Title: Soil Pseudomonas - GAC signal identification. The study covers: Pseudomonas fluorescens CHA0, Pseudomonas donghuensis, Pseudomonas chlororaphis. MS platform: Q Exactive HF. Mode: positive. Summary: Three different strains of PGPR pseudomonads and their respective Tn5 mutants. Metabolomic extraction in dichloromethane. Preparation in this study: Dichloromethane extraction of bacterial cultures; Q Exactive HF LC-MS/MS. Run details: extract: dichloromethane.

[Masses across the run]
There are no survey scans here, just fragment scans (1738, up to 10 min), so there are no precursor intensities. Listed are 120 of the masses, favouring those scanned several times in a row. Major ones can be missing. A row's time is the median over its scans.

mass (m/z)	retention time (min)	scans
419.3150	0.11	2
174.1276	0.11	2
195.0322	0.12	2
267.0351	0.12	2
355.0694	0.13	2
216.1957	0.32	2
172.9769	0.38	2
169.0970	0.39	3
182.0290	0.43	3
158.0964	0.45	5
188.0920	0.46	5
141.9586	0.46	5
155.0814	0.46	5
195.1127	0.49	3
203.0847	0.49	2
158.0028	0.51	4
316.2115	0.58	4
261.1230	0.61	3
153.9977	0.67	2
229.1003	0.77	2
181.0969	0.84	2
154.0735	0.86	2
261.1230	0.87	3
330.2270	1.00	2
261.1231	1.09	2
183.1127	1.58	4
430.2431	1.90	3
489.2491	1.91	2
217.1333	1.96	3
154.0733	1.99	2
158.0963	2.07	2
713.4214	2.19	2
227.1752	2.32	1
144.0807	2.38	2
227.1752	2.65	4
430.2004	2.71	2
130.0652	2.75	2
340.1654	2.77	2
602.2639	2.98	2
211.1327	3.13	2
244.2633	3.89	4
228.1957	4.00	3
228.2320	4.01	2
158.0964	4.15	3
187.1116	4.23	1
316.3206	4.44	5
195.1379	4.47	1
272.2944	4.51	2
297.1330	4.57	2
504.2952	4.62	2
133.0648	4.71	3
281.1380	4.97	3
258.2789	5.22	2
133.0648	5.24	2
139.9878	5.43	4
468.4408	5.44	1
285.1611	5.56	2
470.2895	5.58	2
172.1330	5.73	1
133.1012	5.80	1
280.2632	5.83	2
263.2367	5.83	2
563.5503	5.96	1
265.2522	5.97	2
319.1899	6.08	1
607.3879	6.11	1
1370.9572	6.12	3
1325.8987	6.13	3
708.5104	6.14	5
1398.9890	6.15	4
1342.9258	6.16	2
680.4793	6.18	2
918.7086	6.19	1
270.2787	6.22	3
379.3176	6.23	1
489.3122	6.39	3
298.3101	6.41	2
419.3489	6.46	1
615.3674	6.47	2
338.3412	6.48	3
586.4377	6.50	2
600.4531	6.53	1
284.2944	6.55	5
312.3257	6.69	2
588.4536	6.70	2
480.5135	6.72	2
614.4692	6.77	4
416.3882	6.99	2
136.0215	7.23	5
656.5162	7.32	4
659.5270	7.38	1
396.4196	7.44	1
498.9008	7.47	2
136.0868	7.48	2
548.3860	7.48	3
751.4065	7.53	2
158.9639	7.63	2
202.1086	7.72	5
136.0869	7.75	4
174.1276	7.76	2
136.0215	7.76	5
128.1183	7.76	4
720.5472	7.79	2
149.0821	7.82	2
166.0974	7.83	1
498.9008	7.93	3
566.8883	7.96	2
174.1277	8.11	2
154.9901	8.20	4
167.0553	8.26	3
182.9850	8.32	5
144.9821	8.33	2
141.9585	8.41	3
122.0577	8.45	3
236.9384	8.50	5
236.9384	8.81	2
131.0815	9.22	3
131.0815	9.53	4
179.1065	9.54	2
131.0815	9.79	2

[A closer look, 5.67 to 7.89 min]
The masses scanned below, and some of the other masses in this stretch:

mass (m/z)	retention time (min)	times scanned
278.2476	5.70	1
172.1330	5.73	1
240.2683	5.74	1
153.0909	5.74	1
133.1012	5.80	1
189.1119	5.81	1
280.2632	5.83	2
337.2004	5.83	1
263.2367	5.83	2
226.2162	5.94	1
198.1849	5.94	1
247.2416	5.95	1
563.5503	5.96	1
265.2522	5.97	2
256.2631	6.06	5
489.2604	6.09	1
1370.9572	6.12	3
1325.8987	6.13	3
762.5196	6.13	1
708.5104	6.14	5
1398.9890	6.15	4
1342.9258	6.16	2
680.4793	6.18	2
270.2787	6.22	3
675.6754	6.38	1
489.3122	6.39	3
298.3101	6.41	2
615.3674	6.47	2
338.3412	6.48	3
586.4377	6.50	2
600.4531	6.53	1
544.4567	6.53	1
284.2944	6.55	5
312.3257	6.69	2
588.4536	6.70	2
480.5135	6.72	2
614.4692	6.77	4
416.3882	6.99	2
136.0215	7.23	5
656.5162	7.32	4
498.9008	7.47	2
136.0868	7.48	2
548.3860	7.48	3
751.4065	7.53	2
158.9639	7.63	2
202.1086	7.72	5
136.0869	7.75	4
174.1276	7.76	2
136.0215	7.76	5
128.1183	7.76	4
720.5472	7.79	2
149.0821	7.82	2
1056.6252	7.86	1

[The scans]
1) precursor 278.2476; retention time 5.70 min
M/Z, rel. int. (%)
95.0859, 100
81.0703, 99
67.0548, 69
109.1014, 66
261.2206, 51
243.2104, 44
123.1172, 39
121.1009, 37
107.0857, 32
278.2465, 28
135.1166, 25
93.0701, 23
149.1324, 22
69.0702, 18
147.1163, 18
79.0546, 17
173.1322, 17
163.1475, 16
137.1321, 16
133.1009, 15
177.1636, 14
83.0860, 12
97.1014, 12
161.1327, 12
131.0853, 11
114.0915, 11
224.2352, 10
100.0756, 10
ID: Tentatively the lipid FA 18:3 amide (C18H31NO, [M+H]+). Confidence 0.65.
Assigned peaks: 67.0548 C5H7+; 69.0702 C5H9+; 79.0546 C6H7+; 81.0703 C6H9+; 83.0860 C6H11+; 93.0701 C7H9+; 95.0859 C7H11+; 97.1014 C7H13+; 100.0756 C5H10NO+; 107.0857 C8H11+; 109.1014 C8H13+; 114.0915 C6H12NO+; 121.1009 C9H13+; 123.1172 C9H15+; 131.0853 C10H11+; 133.1009 C10H13+; 135.1166 C10H15+; 137.1321 C10H17+; 147.1163 C11H15+; 149.1324 C11H17+; 161.1327 C12H17+; 163.1475 C12H19+; 177.1636 C13H21+; 243.2104 C18H27+ loss of H2O + NH3; 261.2206 C18H29O+ loss of NH3; 278.2465 C18H32NO+ precursor

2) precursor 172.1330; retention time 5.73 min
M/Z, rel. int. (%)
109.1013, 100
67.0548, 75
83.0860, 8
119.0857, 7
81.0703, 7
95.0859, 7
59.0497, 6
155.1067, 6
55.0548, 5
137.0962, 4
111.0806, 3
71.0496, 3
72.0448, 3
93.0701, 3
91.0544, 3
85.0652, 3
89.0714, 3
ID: Composition C9H18NO2+; not identified further. Confidence 1.00.
Assigned peaks: 55.0548 C4H7+; 59.0497 C3H7O+; 67.0548 C5H7+; 81.0703 C6H9+ loss of C3H9NO2; 83.0860 C6H11+ loss of C3H7NO2; 95.0859 C7H11+ loss of C2H7NO2; 109.1013 C8H13+ loss of CH5NO2; 119.0857 C9H11+ loss of 2 H2O + NH3; 137.0962 C9H13O+ loss of H2O + NH3; 155.1067 C9H15O2+ loss of NH3

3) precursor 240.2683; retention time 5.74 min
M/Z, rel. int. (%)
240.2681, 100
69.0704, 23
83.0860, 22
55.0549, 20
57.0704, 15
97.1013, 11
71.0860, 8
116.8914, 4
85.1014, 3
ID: Composition C16H34N+; not identified further. Confidence 1.00.
Assigned peaks: 55.0549 C4H7+; 57.0704 C4H9+; 69.0704 C5H9+; 71.0860 C5H11+; 83.0860 C6H11+; 85.1014 C6H13+; 97.1013 C7H13+; 240.2681 C16H34N+ precursor

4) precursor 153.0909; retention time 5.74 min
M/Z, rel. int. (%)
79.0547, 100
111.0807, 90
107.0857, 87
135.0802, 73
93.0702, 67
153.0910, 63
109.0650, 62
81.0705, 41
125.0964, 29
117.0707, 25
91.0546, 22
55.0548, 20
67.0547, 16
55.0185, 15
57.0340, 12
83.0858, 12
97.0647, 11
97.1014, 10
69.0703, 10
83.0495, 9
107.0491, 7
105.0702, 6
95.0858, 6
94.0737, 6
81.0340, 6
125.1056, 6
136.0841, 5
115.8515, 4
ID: Composition C9H13O2+; not identified further. Possibly formed in the source. Confidence 1.00.
Assigned peaks: 55.0185 C3H3O+ loss of C6H10O; 55.0548 C4H7+ loss of C5H6O2; 57.0340 C3H5O+ loss of C6H8O; 67.0547 C5H7+ loss of C4H6O2; 69.0703 C5H9+ loss of C4H4O2; 79.0547 C6H7+ loss of C3H6O2; 81.0340 C5H5O+ loss of C4H8O; 81.0705 C6H9+ loss of C3H4O2; 83.0495 C5H7O+ loss of C4H6O; 83.0858 C6H11+ loss of C3H2O2; 91.0546 C7H7+ loss of C2H6O2; 93.0702 C7H9+ loss of C2H4O2; 95.0858 C7H11+ loss of C2H2O2; 97.0647 C6H9O+ loss of C3H4O; 97.1014 C7H13+ loss of C2O2; 105.0702 C8H9+ loss of CH4O2; 107.0491 C7H7O+ loss of C2H6O; 107.0857 C8H11+ loss of CH2O2; 109.0650 C7H9O+ loss of C2H4O; 111.0807 C7H11O+ loss of C2H2O; 117.0707 C9H9+ loss of 2 H2O; 125.0964 C8H13O+ loss of CO; 135.0802 C9H11O+ loss of H2O; 153.0910 C9H13O2+ precursor

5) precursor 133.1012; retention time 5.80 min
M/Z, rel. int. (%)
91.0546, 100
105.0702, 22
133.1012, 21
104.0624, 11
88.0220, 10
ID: Composition C10H13+; not identified further. Possibly formed in the source. Confidence 0.99.
Assigned peaks: 91.0546 C7H7+ loss of C3H6; 104.0624 C8H8+•; 105.0702 C8H9+ loss of C2H4; 133.1012 C10H13+ precursor

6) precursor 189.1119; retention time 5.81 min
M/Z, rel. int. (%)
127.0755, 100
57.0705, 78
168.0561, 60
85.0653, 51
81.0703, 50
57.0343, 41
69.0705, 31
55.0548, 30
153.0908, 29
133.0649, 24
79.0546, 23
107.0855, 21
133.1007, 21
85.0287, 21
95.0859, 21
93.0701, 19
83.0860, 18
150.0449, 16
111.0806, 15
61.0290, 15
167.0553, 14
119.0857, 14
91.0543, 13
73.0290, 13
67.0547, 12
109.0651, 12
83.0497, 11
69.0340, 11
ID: Composition C9H17O4+; not identified further. Possibly formed in the source. Confidence 0.99.
Assigned peaks: 55.0548 C4H7+; 57.0343 C3H5O+; 57.0705 C4H9+; 61.0290 C2H5O2+; 67.0547 C5H7+; 69.0340 C4H5O+; 69.0705 C5H9+; 73.0290 C3H5O2+; 79.0546 C6H7+; 81.0703 C6H9+; 83.0497 C5H7O+; 83.0860 C6H11+; 85.0287 C4H5O2+; 85.0653 C5H9O+; 91.0543 C7H7+; 93.0701 C7H9+; 95.0859 C7H11+ loss of C2H6O4; 107.0855 C8H11+; 109.0651 C7H9O+; 111.0806 C7H11O+ loss of C2H6O3; 127.0755 C7H11O2+ loss of C2H6O2; 153.0908 C9H13O2+ loss of 2 H2O

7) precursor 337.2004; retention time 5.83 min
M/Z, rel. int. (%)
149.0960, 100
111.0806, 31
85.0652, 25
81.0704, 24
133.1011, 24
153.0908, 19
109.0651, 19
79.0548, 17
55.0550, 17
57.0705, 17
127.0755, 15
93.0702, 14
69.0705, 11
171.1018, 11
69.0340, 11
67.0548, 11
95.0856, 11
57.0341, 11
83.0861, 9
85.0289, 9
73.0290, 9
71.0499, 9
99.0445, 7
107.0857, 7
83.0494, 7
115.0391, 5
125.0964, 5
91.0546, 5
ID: Ion C19H29O5+, likely [M+H]+ of C19H28O5; structure open. Confidence 0.93.
Assigned peaks: 55.0550 C4H7+; 57.0341 C3H5O+; 57.0705 C4H9+; 67.0548 C5H7+; 69.0340 C4H5O+; 69.0705 C5H9+; 71.0499 C4H7O+; 73.0290 C3H5O2+; 79.0548 C6H7+; 81.0704 C6H9+; 83.0494 C5H7O+; 83.0861 C6H11+; 85.0289 C4H5O2+; 85.0652 C5H9O+; 91.0546 C7H7+; 93.0702 C7H9+; 95.0856 C7H11+; 99.0445 C5H7O2+; 107.0857 C8H11+; 109.0651 C7H9O+; 111.0806 C7H11O+; 115.0391 C5H7O3+; 125.0964 C8H13O+; 127.0755 C7H11O2+; 133.1011 C10H13+; 149.0960 C10H13O+; 153.0908 C9H13O2+; 171.1018 C9H15O3+

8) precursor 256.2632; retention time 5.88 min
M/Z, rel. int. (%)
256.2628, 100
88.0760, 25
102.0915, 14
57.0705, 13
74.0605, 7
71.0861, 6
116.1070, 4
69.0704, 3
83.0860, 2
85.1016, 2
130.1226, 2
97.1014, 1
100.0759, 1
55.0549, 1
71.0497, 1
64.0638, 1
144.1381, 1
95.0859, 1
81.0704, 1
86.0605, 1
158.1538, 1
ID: Neutral formula C16H33NO ([M+H]+); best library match Palmitamide, SMILES CCCCCCCCCCCCCCCC(N)=O. In shorthand, FA 16:0 amide. Branching and double-bond position are not determined by this spectrum.
Assigned peaks: 55.0549 C4H7+; 57.0705 C4H9+; 69.0704 C5H9+; 71.0497 C4H7O+; 71.0861 C5H11+; 74.0605 C3H8NO+; 81.0704 C6H9+; 83.0860 C6H11+; 85.1016 C6H13+; 86.0605 C4H8NO+; 88.0760 C4H10NO+; 95.0859 C7H11+; 97.1014 C7H13+; 100.0759 C5H10NO+; 102.0915 C5H12NO+; 116.1070 C6H14NO+; 130.1226 C7H16NO+; 256.2628 C16H34NO+ precursor

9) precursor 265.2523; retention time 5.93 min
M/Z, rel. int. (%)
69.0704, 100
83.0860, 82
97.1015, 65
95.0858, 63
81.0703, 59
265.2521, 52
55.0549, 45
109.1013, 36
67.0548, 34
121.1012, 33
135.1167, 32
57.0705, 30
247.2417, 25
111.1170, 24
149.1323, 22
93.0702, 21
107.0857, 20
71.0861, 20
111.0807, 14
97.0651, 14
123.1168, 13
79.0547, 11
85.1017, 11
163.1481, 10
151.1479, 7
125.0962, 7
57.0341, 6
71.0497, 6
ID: Composition C18H33O+; not identified further. Confidence 1.00. Likely class: Fatty Acyls.
Assigned peaks: 55.0549 C4H7+; 57.0341 C3H5O+; 57.0705 C4H9+; 67.0548 C5H7+; 69.0704 C5H9+; 71.0497 C4H7O+; 71.0861 C5H11+; 79.0547 C6H7+; 81.0703 C6H9+; 83.0860 C6H11+; 85.1017 C6H13+; 93.0702 C7H9+; 95.0858 C7H11+; 97.0651 C6H9O+; 97.1015 C7H13+; 107.0857 C8H11+; 109.1013 C8H13+; 111.0807 C7H11O+; 111.1170 C8H15+; 121.1012 C9H13+; 123.1168 C9H15+; 125.0962 C8H13O+; 135.1167 C10H15+; 149.1323 C11H17+; 151.1479 C11H19+; 163.1481 C12H19+; 247.2417 C18H31+ loss of H2O; 265.2521 C18H33O+ precursor

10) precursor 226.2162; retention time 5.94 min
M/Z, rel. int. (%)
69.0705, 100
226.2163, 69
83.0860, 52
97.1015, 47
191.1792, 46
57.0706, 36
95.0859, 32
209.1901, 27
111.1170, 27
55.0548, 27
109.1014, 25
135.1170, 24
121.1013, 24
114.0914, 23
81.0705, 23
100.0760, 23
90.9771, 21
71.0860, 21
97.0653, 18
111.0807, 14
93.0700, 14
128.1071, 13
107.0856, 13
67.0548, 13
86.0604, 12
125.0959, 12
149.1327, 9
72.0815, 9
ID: Composition C14H28NO+; not identified further. Confidence 1.00. Likely class: Fatty Acyls.
Assigned peaks: 55.0548 C4H7+; 57.0706 C4H9+; 67.0548 C5H7+; 69.0705 C5H9+; 71.0860 C5H11+; 72.0815 C4H10N+; 81.0705 C6H9+; 83.0860 C6H11+; 86.0604 C4H8NO+; 93.0700 C7H9+; 95.0859 C7H11+; 97.0653 C6H9O+; 97.1015 C7H13+; 100.0760 C5H10NO+; 107.0856 C8H11+; 109.1014 C8H13+; 111.0807 C7H11O+; 111.1170 C8H15+; 114.0914 C6H12NO+; 121.1013 C9H13+; 125.0959 C8H13O+; 128.1071 C7H14NO+ loss of C7H14; 149.1327 C11H17+; 191.1792 C14H23+ loss of H2O + NH3; 209.1901 C14H25O+ loss of NH3; 226.2163 C14H28NO+ precursor

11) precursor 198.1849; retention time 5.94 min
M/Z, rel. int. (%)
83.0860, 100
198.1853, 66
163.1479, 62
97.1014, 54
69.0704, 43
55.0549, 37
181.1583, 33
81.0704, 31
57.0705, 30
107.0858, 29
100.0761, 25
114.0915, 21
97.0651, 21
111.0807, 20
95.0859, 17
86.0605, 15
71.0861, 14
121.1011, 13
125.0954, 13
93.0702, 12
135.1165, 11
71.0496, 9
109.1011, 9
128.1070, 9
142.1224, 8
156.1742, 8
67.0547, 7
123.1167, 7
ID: Composition C12H24NO+; not identified further. Confidence 1.00. Likely class: Fatty Acyls.
Assigned peaks: 55.0549 C4H7+; 57.0705 C4H9+; 67.0547 C5H7+; 69.0704 C5H9+; 71.0496 C4H7O+; 71.0861 C5H11+; 81.0704 C6H9+; 83.0860 C6H11+; 86.0605 C4H8NO+; 93.0702 C7H9+; 95.0859 C7H11+; 97.0651 C6H9O+; 97.1014 C7H13+; 100.0761 C5H10NO+ loss of C7H14; 107.0858 C8H11+; 109.1011 C8H13+ loss of C4H11NO; 111.0807 C7H11O+ loss of C5H13N; 114.0915 C6H12NO+ loss of C6H12; 121.1011 C9H13+; 123.1167 C9H15+ loss of C3H9NO; 125.0954 C8H13O+ loss of C4H11N; 128.1070 C7H14NO+ loss of C5H10; 135.1165 C10H15+; 142.1224 C8H16NO+ loss of C4H8; 156.1742 C10H22N+ loss of C2H2O; 163.1479 C12H19+ loss of H2O + NH3; 181.1583 C12H21O+ loss of NH3; 198.1853 C12H24NO+ precursor
Possible structures for C12H25NO2 [M+H-H2O]+ (probability): 3-hydroxydodecanamide, CCCCCCCCCC(O)CC(N)=O 0.07; CCCCCCC(O)CCCCC(N)=O (in silico) 0.03; not listed 0.90

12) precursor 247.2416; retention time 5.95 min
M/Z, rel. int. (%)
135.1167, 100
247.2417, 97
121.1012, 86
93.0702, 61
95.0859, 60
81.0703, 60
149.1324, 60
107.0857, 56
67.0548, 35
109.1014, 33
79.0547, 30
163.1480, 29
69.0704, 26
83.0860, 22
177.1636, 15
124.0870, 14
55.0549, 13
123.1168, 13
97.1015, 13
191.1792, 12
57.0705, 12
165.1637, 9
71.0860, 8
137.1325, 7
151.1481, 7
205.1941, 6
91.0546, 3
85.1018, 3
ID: Composition C18H31+; not identified further. Confidence 1.00.
Assigned peaks: 55.0549 C4H7+; 57.0705 C4H9+; 67.0548 C5H7+; 69.0704 C5H9+; 71.0860 C5H11+; 79.0547 C6H7+; 81.0703 C6H9+; 83.0860 C6H11+; 93.0702 C7H9+; 95.0859 C7H11+; 97.1015 C7H13+; 107.0857 C8H11+; 109.1014 C8H13+; 121.1012 C9H13+; 123.1168 C9H15+; 135.1167 C10H15+; 137.1325 C10H17+; 149.1324 C11H17+ loss of C7H14; 151.1481 C11H19+ loss of C7H12; 163.1480 C12H19+ loss of C6H12; 165.1637 C12H21+ loss of C6H10; 177.1636 C13H21+ loss of C5H10; 191.1792 C14H23+ loss of C4H8; 247.2417 C18H31+ precursor

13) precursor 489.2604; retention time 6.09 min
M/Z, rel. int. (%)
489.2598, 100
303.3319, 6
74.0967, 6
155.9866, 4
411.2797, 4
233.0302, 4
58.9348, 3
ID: Composition C29H38NaO5+; not identified further. Another ion of the same compound would help confirm this.

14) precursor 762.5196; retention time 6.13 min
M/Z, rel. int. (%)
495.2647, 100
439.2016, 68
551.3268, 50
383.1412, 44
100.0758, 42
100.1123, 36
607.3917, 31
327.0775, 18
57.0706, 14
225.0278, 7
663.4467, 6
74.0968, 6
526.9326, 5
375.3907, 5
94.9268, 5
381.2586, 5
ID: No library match. Formula: undetermined. By mass alone: 100.1123 C6H14N+, 100.0758 C5H10NO+, 74.0968 C4H12N+.

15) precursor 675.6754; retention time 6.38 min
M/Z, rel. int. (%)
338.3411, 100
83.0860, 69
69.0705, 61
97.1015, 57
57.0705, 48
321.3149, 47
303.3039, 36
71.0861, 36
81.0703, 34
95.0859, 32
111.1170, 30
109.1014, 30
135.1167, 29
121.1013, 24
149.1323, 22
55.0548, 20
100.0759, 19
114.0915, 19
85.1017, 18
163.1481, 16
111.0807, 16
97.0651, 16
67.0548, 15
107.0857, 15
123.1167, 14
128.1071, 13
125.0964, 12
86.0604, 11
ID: Composition C44H87N2O2+; not identified further. Confidence 0.99. Likely class: Fatty Acyls.
Assigned peaks: 55.0548 C4H7+; 57.0705 C4H9+; 67.0548 C5H7+; 69.0705 C5H9+; 71.0861 C5H11+; 81.0703 C6H9+; 83.0860 C6H11+; 85.1017 C6H13+; 86.0604 C4H8NO+; 95.0859 C7H11+; 97.0651 C6H9O+; 97.1015 C7H13+; 100.0759 C5H10NO+; 107.0857 C8H11+; 109.1014 C8H13+; 111.0807 C7H11O+; 111.1170 C8H15+; 114.0915 C6H12NO+; 121.1013 C9H13+; 123.1167 C9H15+; 125.0964 C8H13O+; 128.1071 C7H14NO+; 135.1167 C10H15+; 149.1323 C11H17+; 163.1481 C12H19+; 321.3149 C22H41O+

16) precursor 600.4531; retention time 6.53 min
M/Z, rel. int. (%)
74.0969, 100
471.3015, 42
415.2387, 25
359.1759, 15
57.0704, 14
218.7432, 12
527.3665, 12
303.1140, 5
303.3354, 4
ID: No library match. Formula: undetermined. By mass alone: 74.0969 C4H12N+, 57.0704 C4H9+.

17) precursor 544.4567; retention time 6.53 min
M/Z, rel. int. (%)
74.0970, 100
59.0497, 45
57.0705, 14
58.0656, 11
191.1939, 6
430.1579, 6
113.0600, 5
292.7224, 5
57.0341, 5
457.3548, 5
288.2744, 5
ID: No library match. Formula: undetermined. By mass alone: 113.0600 C6H9O2+, 74.0970 C4H12N+, 58.0656 C3H8N+.

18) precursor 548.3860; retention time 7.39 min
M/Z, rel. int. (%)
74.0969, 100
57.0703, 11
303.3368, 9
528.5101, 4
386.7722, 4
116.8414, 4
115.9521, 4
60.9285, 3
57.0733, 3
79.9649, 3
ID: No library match. Candidate ion formulas, none certain: C32H55NO4P+, score 0.25. By mass alone: 74.0969 C4H12N+, 57.0703 C4H9+.

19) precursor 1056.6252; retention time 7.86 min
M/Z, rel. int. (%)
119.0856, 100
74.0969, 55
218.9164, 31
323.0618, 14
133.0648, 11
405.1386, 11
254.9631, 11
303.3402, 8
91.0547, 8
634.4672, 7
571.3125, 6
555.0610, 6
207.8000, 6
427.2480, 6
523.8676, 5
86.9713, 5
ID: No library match. Formula: undetermined. By mass alone: 119.0856 C9H11+, 91.0547 C7H7+, 74.0969 C4H12N+.

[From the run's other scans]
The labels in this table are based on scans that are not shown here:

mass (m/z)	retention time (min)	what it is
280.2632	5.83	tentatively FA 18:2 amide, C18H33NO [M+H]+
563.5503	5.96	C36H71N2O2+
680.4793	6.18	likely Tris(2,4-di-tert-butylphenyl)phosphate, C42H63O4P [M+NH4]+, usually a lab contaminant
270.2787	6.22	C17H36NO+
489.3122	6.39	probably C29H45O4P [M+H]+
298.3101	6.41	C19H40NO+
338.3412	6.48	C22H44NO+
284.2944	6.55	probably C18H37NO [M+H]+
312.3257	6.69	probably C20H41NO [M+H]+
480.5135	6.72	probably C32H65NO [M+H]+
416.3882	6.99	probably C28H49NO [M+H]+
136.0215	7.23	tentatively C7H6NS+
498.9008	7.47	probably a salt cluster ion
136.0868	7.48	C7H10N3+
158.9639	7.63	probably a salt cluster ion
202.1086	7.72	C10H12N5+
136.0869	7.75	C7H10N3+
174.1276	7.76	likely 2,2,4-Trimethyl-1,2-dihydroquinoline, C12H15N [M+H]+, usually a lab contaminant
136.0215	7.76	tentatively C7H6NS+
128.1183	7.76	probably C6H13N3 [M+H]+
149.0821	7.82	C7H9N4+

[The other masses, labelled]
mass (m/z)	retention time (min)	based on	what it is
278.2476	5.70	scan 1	tentatively FA 18:3 amide, C18H31NO [M+H]+
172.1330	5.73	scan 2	C9H18NO2+
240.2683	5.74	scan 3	C16H34N+
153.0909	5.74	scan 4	C9H13O2+
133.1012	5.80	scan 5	C10H13+
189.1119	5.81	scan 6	C9H17O4+
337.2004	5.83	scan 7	probably C19H28O5 [M+H]+
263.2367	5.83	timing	probably [M+H-NH3]+ of the molecule that gives 280.2632 (tentatively FA 18:2 amide)
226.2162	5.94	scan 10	C14H28NO+
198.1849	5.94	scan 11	C12H24NO+
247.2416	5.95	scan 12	C18H31+
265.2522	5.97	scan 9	C18H33O+
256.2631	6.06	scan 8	putatively Palmitamide or an isomer, C16H33NO [M+H]+, usually a lab contaminant
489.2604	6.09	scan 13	probably C29H38NaO5+
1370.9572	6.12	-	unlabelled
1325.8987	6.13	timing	probably [2M+H]+ of the molecule that gives 680.4793 (likely Tris(2,4-di-tert-butylphenyl)phosphate), usually a lab contaminant
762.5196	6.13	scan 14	unlabelled
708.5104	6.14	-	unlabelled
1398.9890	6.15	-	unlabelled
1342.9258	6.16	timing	probably [2M+NH4]+ of the molecule that gives 680.4793 (likely Tris(2,4-di-tert-butylphenyl)phosphate), usually a lab contaminant
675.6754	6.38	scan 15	C44H87N2O2+
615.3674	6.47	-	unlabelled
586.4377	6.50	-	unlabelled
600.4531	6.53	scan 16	unlabelled
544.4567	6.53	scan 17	unlabelled
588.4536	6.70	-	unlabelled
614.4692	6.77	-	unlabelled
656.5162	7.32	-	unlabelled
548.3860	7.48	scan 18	unlabelled
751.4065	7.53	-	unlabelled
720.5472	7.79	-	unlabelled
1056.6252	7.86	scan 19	unlabelled

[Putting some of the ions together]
- At 5.83 min, 2 masses probably come from one molecule, tentatively FA 18:2 amide (C18H33NO): 280.2632 [M+H]+ and 263.2367 [M+H-NH3]+.
- At 6.18 min, 3 masses probably come from one molecule, likely Tris(2,4-di-tert-butylphenyl)phosphate (C42H63O4P), usually a lab contaminant: 680.4793 [M+NH4]+, 1325.8987 [2M+H]+ and 1342.9258 [2M+NH4]+.